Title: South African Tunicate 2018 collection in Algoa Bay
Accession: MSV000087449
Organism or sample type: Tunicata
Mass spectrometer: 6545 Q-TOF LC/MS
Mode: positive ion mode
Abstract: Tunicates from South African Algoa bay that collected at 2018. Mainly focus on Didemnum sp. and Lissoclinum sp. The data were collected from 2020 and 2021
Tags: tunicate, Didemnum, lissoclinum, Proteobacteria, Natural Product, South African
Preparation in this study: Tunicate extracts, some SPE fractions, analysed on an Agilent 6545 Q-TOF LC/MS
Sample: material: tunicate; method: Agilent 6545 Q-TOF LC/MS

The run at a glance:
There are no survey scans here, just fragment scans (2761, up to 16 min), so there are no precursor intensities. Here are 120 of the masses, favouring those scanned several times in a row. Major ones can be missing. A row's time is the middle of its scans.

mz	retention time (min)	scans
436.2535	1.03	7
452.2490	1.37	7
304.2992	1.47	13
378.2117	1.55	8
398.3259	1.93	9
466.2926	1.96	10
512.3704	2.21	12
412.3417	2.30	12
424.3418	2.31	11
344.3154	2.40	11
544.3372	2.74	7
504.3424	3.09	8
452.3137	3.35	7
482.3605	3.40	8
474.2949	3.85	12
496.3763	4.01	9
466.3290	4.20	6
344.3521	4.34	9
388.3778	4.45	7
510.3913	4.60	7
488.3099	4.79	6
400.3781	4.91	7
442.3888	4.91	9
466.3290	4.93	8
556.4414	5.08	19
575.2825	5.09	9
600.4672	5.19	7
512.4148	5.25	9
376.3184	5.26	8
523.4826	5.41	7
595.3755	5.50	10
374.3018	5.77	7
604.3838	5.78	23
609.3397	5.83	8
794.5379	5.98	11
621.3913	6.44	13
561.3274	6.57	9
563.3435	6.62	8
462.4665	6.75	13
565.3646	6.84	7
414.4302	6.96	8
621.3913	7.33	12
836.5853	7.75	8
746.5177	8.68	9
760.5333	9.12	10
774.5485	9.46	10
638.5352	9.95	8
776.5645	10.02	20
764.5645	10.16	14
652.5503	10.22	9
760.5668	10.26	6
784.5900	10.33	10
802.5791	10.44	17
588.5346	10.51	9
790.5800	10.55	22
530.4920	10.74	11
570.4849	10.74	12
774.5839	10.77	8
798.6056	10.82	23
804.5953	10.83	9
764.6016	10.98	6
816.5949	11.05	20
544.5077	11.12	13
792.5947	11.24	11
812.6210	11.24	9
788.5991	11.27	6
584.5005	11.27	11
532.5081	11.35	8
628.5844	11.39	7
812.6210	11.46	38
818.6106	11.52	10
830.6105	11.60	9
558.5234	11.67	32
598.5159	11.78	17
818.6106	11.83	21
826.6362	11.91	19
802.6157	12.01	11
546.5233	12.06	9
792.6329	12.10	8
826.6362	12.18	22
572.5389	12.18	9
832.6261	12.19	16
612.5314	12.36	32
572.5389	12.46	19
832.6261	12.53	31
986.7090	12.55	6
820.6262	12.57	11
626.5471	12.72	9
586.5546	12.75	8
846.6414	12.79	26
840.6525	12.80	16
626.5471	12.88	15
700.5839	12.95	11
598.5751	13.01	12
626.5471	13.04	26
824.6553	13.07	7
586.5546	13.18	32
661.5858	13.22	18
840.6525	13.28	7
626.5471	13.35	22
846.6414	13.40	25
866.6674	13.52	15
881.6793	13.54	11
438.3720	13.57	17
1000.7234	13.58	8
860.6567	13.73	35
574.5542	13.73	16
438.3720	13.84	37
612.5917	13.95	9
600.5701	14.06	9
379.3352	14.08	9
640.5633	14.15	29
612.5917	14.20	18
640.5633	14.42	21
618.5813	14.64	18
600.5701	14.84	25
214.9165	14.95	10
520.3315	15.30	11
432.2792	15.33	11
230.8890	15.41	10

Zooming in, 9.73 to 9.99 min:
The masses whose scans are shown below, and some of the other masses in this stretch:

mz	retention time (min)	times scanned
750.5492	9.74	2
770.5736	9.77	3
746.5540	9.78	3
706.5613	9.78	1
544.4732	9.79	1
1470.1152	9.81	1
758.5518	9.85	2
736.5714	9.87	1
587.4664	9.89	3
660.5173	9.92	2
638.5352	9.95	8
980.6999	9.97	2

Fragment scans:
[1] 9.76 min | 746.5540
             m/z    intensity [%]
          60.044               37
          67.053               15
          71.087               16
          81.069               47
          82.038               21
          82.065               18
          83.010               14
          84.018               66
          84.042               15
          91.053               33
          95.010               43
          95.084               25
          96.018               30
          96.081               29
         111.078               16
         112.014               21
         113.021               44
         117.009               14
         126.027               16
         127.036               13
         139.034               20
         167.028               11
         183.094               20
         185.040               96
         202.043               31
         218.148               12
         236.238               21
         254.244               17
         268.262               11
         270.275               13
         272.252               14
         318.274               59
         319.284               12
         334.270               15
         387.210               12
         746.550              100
Ion formula probably C42H77NNaO8+.
Peak formulas, by exact mass: 60.044 C2H6NO+ | 81.069 C6H9+ | 82.065 C5H8N+ | 83.010 C2H4NaO2+ | 84.042 C2H7NNaO+ | 95.010 C3H4NaO2+ | 95.084 C7H11+ | 96.081 C6H10N+ | 111.078 C5H12NaO+ | 113.021 C3H6NaO3+ | 127.036 C4H8NaO3+ | 185.040 C6H10NaO5+ | 268.262 C17H34NO+ | 318.274 C19H37NNaO+ | 319.284 C18H39O4+ | 334.270 C19H37NNaO2+ | 746.550 C42H77NNaO8+ (precursor)

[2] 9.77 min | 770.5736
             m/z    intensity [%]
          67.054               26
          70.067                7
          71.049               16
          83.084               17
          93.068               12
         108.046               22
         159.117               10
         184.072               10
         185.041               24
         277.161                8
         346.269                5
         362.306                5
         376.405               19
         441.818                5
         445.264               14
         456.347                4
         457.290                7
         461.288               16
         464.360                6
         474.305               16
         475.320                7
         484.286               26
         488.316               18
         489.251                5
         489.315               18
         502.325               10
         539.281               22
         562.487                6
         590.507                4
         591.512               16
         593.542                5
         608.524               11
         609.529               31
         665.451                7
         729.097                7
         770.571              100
Losses from the precursor: C6H12O6 to 590.507. Fragments with one fitting formula: 71.049 C4H7O+, 67.054 C5H7+.

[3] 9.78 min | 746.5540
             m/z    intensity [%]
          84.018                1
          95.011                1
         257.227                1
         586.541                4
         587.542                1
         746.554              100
Likely the lipid HexCer 36:3;O2 (C42H77NO8, [M+Na]+). This scan alone may not settle the call.
Peak formulas, by exact mass: 95.011 C3H4NaO2+ | 586.541 C35H72NO5+ | 746.554 C42H77NNaO8+ (precursor)

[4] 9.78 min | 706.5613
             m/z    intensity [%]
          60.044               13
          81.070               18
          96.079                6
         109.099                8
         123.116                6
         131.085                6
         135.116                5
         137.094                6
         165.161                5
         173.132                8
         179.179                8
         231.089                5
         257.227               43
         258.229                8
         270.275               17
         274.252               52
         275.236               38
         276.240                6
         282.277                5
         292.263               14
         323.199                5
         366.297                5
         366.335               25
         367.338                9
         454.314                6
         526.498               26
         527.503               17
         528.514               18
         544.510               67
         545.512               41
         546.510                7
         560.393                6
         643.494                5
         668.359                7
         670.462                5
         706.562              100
Ion formula probably C42H76NO7+.
Peak formulas, by exact mass: 81.070 C6H9+ | 123.116 C9H15+ | 131.085 C10H11+ | 135.116 C10H15+ | 173.132 C13H17+ | 179.179 C13H23+ | 274.252 C19H32N+ | 275.236 C19H31O+ | 282.277 C18H36NO+ | 292.263 C19H34NO+ | 323.199 C22H27O2+ | 366.335 C23H44NO2+ | 454.314 C25H44NO6+ | 526.498 C36H64NO+ | 527.503 C33H67O4+ | 528.514 C36H66NO+ | 544.510 C36H66NO2+ | 545.512 C33H69O5+ | 546.510 C32H68NO5+ | 643.494 C40H67O6+ | 706.562 C42H76NO7+ (precursor)

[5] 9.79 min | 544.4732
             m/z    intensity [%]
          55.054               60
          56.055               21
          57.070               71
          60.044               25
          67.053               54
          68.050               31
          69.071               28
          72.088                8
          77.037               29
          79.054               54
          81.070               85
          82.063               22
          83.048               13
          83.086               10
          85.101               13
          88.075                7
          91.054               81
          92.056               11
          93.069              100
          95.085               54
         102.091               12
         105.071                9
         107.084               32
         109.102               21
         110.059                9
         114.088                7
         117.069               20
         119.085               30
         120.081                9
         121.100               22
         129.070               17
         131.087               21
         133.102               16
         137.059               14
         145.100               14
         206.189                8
Ion formula probably C35H62NO3+.
Peak formulas, by exact mass: 55.054 C4H7+ | 57.070 C4H9+ | 60.044 C2H6NO+ | 67.053 C5H7+ | 69.071 C5H9+ | 77.037 C6H5+ | 79.054 C6H7+ | 81.070 C6H9+ | 83.048 C5H7O+ | 85.101 C6H13+ | 88.075 C4H10NO+ | 91.054 C7H7+ | 93.069 C7H9+ | 95.085 C7H11+ | 102.091 C5H12NO+ | 110.059 C6H8NO+ | 117.069 C9H9+ | 119.085 C9H11+ | 120.081 C8H10N+ | 121.100 C9H13+ | 129.070 C10H9+ | 137.059 C8H9O2+ | 145.100 C11H13+ | 206.189 C14H24N+

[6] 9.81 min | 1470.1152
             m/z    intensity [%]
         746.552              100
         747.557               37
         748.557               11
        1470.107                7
Comes out with scan 3, and the two masses fit one molecule, C42H77NO8, as [M+Na]+ there and [2M+Na]+ here. The ion is then C84H154N2NaO16+.

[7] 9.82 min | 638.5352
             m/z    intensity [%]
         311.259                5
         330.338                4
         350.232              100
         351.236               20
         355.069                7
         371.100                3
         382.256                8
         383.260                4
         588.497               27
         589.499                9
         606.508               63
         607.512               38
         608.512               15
Ion formula probably C38H72NO6+.
Peak formulas, by exact mass: 350.232 C20H32NO4+ | 382.256 C21H36NO5+ | 588.497 C37H66NO4+ | 606.508 C37H68NO5+ (loss of CH4O) | 607.512 C37H69NO5+•

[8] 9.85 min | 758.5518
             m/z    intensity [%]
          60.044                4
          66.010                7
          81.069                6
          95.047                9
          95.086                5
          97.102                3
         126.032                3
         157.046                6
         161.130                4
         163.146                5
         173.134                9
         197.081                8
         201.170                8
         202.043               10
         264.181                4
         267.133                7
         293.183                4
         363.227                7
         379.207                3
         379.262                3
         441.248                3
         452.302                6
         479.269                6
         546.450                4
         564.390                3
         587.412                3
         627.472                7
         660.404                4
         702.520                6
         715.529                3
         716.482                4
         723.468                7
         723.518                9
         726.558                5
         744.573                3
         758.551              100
Fragments with one fitting formula: 95.086 C7H11+, 81.069 C6H9+, 60.044 C2H6NO+.

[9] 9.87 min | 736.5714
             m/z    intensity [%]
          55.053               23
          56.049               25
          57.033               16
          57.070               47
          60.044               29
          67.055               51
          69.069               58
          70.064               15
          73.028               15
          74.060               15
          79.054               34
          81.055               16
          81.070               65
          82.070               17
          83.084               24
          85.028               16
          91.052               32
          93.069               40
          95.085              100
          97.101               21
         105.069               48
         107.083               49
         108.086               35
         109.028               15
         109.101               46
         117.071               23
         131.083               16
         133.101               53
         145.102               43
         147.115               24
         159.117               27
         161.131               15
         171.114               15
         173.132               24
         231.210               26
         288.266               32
Tentatively the lipid HexCer 37:3;O3 (C43H79NO9, [M+H-H2O]+). This scan alone may not settle the call.
Peak formulas, by exact mass: 55.053 C4H7+ | 56.049 C3H6N+ | 57.033 C3H5O+ | 57.070 C4H9+ | 60.044 C2H6NO+ | 67.055 C5H7+ | 69.069 C5H9+ | 70.064 C4H8N+ | 73.028 C3H5O2+ | 74.060 C3H8NO+ | 79.054 C6H7+ | 81.070 C6H9+ | 83.084 C6H11+ | 85.028 C4H5O2+ | 93.069 C7H9+ | 95.085 C7H11+ | 97.101 C7H13+ | 105.069 C8H9+ | 109.028 C6H5O2+ | 109.101 C8H13+ | 133.101 C10H13+ | 145.102 C11H13+ | 147.115 C11H15+ | 159.117 C12H15+ | 173.132 C13H17+ | 231.210 C17H27+ | 288.266 C20H34N+

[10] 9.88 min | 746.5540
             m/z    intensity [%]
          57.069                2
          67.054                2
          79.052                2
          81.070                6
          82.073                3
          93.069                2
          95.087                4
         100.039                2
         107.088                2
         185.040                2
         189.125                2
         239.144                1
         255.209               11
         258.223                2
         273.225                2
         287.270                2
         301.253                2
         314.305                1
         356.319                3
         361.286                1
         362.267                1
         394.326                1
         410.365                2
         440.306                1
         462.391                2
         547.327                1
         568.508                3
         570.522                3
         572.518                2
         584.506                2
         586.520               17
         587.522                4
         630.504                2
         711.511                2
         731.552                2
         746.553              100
Tentatively the lipid HexCer 36:3;O2 (C42H77NO8, [M+Na]+). This scan alone may not settle the call.
Peak formulas, by exact mass: 57.069 C4H9+ | 67.054 C5H7+ | 81.070 C6H9+ | 93.069 C7H9+ | 100.039 C4H6NO2+ | 189.125 C11H18NaO+ | 301.253 C21H33O+ | 314.305 C19H40NO2+ | 394.326 C22H45NNaO3+ | 568.508 C38H66NO2+ | 572.518 C41H66N+ | 586.520 C38H68NO3+ | 746.553 C42H77NNaO8+ (precursor)

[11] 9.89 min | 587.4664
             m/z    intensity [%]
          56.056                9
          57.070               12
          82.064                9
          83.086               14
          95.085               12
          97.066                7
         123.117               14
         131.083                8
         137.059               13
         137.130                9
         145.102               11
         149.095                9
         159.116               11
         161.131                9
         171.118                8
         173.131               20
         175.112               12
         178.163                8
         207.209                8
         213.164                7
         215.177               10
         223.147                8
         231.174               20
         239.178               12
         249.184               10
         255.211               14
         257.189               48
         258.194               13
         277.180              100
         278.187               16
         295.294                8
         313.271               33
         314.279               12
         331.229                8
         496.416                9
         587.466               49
Ion formula probably C37H63O5+.
Peak formulas, by exact mass: 57.070 C4H9+ | 95.085 C7H11+ | 123.117 C9H15+ | 137.059 C8H9O2+ | 149.095 C10H13O+ | 159.116 C12H15+ | 161.131 C12H17+ | 173.131 C13H17+ | 207.209 C15H27+ | 223.147 C17H19+ | 231.174 C16H23O+ | 239.178 C18H23+ | 249.184 C16H25O2+ | 257.189 C18H25O+ | 277.180 C17H25O3+ | 278.187 C17H26O3+• | 313.271 C19H37O3+ | 587.466 C37H63O5+ (precursor)

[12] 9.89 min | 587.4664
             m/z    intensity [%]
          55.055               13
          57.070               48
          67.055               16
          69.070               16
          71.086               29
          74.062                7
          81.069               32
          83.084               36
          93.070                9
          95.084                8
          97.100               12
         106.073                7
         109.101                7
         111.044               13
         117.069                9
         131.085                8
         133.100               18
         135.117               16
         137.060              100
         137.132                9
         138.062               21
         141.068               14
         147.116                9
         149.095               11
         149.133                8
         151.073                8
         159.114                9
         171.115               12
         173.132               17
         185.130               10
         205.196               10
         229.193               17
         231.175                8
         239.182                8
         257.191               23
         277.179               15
Ion formula probably C37H63O5+.
Peak formulas, by exact mass: 55.055 C4H7+ | 57.070 C4H9+ | 69.070 C5H9+ | 71.086 C5H11+ | 81.069 C6H9+ | 93.070 C7H9+ | 97.100 C7H13+ | 109.101 C8H13+ | 111.044 C6H7O2+ | 117.069 C9H9+ | 131.085 C10H11+ | 133.100 C10H13+ | 135.117 C10H15+ | 137.060 C8H9O2+ | 137.132 C10H17+ | 147.116 C11H15+ | 149.095 C10H13O+ | 173.132 C13H17+ | 229.193 C17H25+ | 277.179 C17H25O3+

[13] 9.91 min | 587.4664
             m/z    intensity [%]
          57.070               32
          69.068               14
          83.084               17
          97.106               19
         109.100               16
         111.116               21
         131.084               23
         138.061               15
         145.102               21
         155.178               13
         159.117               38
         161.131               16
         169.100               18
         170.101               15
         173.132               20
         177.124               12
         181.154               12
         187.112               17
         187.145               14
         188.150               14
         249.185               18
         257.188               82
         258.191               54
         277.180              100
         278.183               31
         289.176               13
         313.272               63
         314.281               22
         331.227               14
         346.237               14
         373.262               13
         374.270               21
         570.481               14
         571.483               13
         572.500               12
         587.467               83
Ion formula probably C37H63O5+.
Peak formulas, by exact mass: 57.070 C4H9+ | 83.084 C6H11+ | 109.100 C8H13+ | 111.116 C8H15+ | 131.084 C10H11+ | 155.178 C11H23+ | 161.131 C12H17+ | 169.100 C13H13+ | 173.132 C13H17+ | 249.185 C16H25O2+ | 257.188 C18H25O+ | 277.180 C17H25O3+ | 313.272 C19H37O3+ | 331.227 C21H31O3+ | 587.467 C37H63O5+ (precursor)

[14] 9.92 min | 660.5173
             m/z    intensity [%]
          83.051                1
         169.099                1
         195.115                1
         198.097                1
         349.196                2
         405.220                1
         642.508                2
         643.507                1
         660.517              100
Ion formula probably C38H71NNaO6+. Another ion of the same compound would help confirm this.

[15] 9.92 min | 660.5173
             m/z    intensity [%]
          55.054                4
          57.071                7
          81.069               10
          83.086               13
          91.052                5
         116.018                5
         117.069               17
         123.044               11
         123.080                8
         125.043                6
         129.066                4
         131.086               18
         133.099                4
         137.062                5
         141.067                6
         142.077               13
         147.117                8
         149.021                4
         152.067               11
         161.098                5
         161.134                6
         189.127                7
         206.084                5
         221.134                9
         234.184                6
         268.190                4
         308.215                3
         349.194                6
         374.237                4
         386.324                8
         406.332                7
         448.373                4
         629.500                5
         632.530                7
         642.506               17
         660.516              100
Likely formula C38H71NO6 ([M+Na]+, ion C38H71NNaO6+). Another ion of the same compound would help confirm this.
Peak formulas, by exact mass: 55.054 C4H7+ | 81.069 C6H9+ | 117.069 C9H9+ | 123.044 C7H7O2+ | 123.080 C8H11O+ | 142.077 C11H10+• | 147.117 C11H15+ | 189.127 C13H17O+ | 234.184 C15H24NO+ | 268.190 C15H26NO3+ | 386.324 C22H44NO4+ | 406.332 C25H44NO3+ | 448.373 C26H51NNaO3+ | 629.500 C37H68NNaO5+• | 642.506 C38H69NNaO5+ (loss of H2O) | 660.516 C38H71NNaO6+ (precursor)

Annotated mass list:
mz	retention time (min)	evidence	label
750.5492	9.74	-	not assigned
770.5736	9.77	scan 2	not assigned
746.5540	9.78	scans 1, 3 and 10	likely HexCer 36:3;O2, C42H77NO8 [M+Na]+
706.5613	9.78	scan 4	tentatively C42H76NO7+
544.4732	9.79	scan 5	tentatively C35H62NO3+
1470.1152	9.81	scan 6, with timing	probably [2M+Na]+ of the molecule that gives 746.5540 (likely HexCer 36:3;O2)
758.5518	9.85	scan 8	not assigned
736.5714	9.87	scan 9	tentatively HexCer 37:3;O3, C43H79NO9 [M+H-H2O]+
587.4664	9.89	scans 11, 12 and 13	tentatively C37H63O5+
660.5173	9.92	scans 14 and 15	probably C38H71NO6 [M+Na]+
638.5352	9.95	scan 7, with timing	probably [M+H]+ of the molecule that gives 660.5173 (C38H71NO6)
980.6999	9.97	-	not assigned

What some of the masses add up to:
- At 9.78 min, 2 masses probably come from one molecule, likely HexCer 36:3;O2 (C42H77NO8): 746.5540 [M+Na]+ and 1470.1152 [2M+Na]+.
- At 9.92 min, 2 masses probably come from one molecule, C38H71NO6: 660.5173 [M+Na]+ and 638.5352 [M+H]+.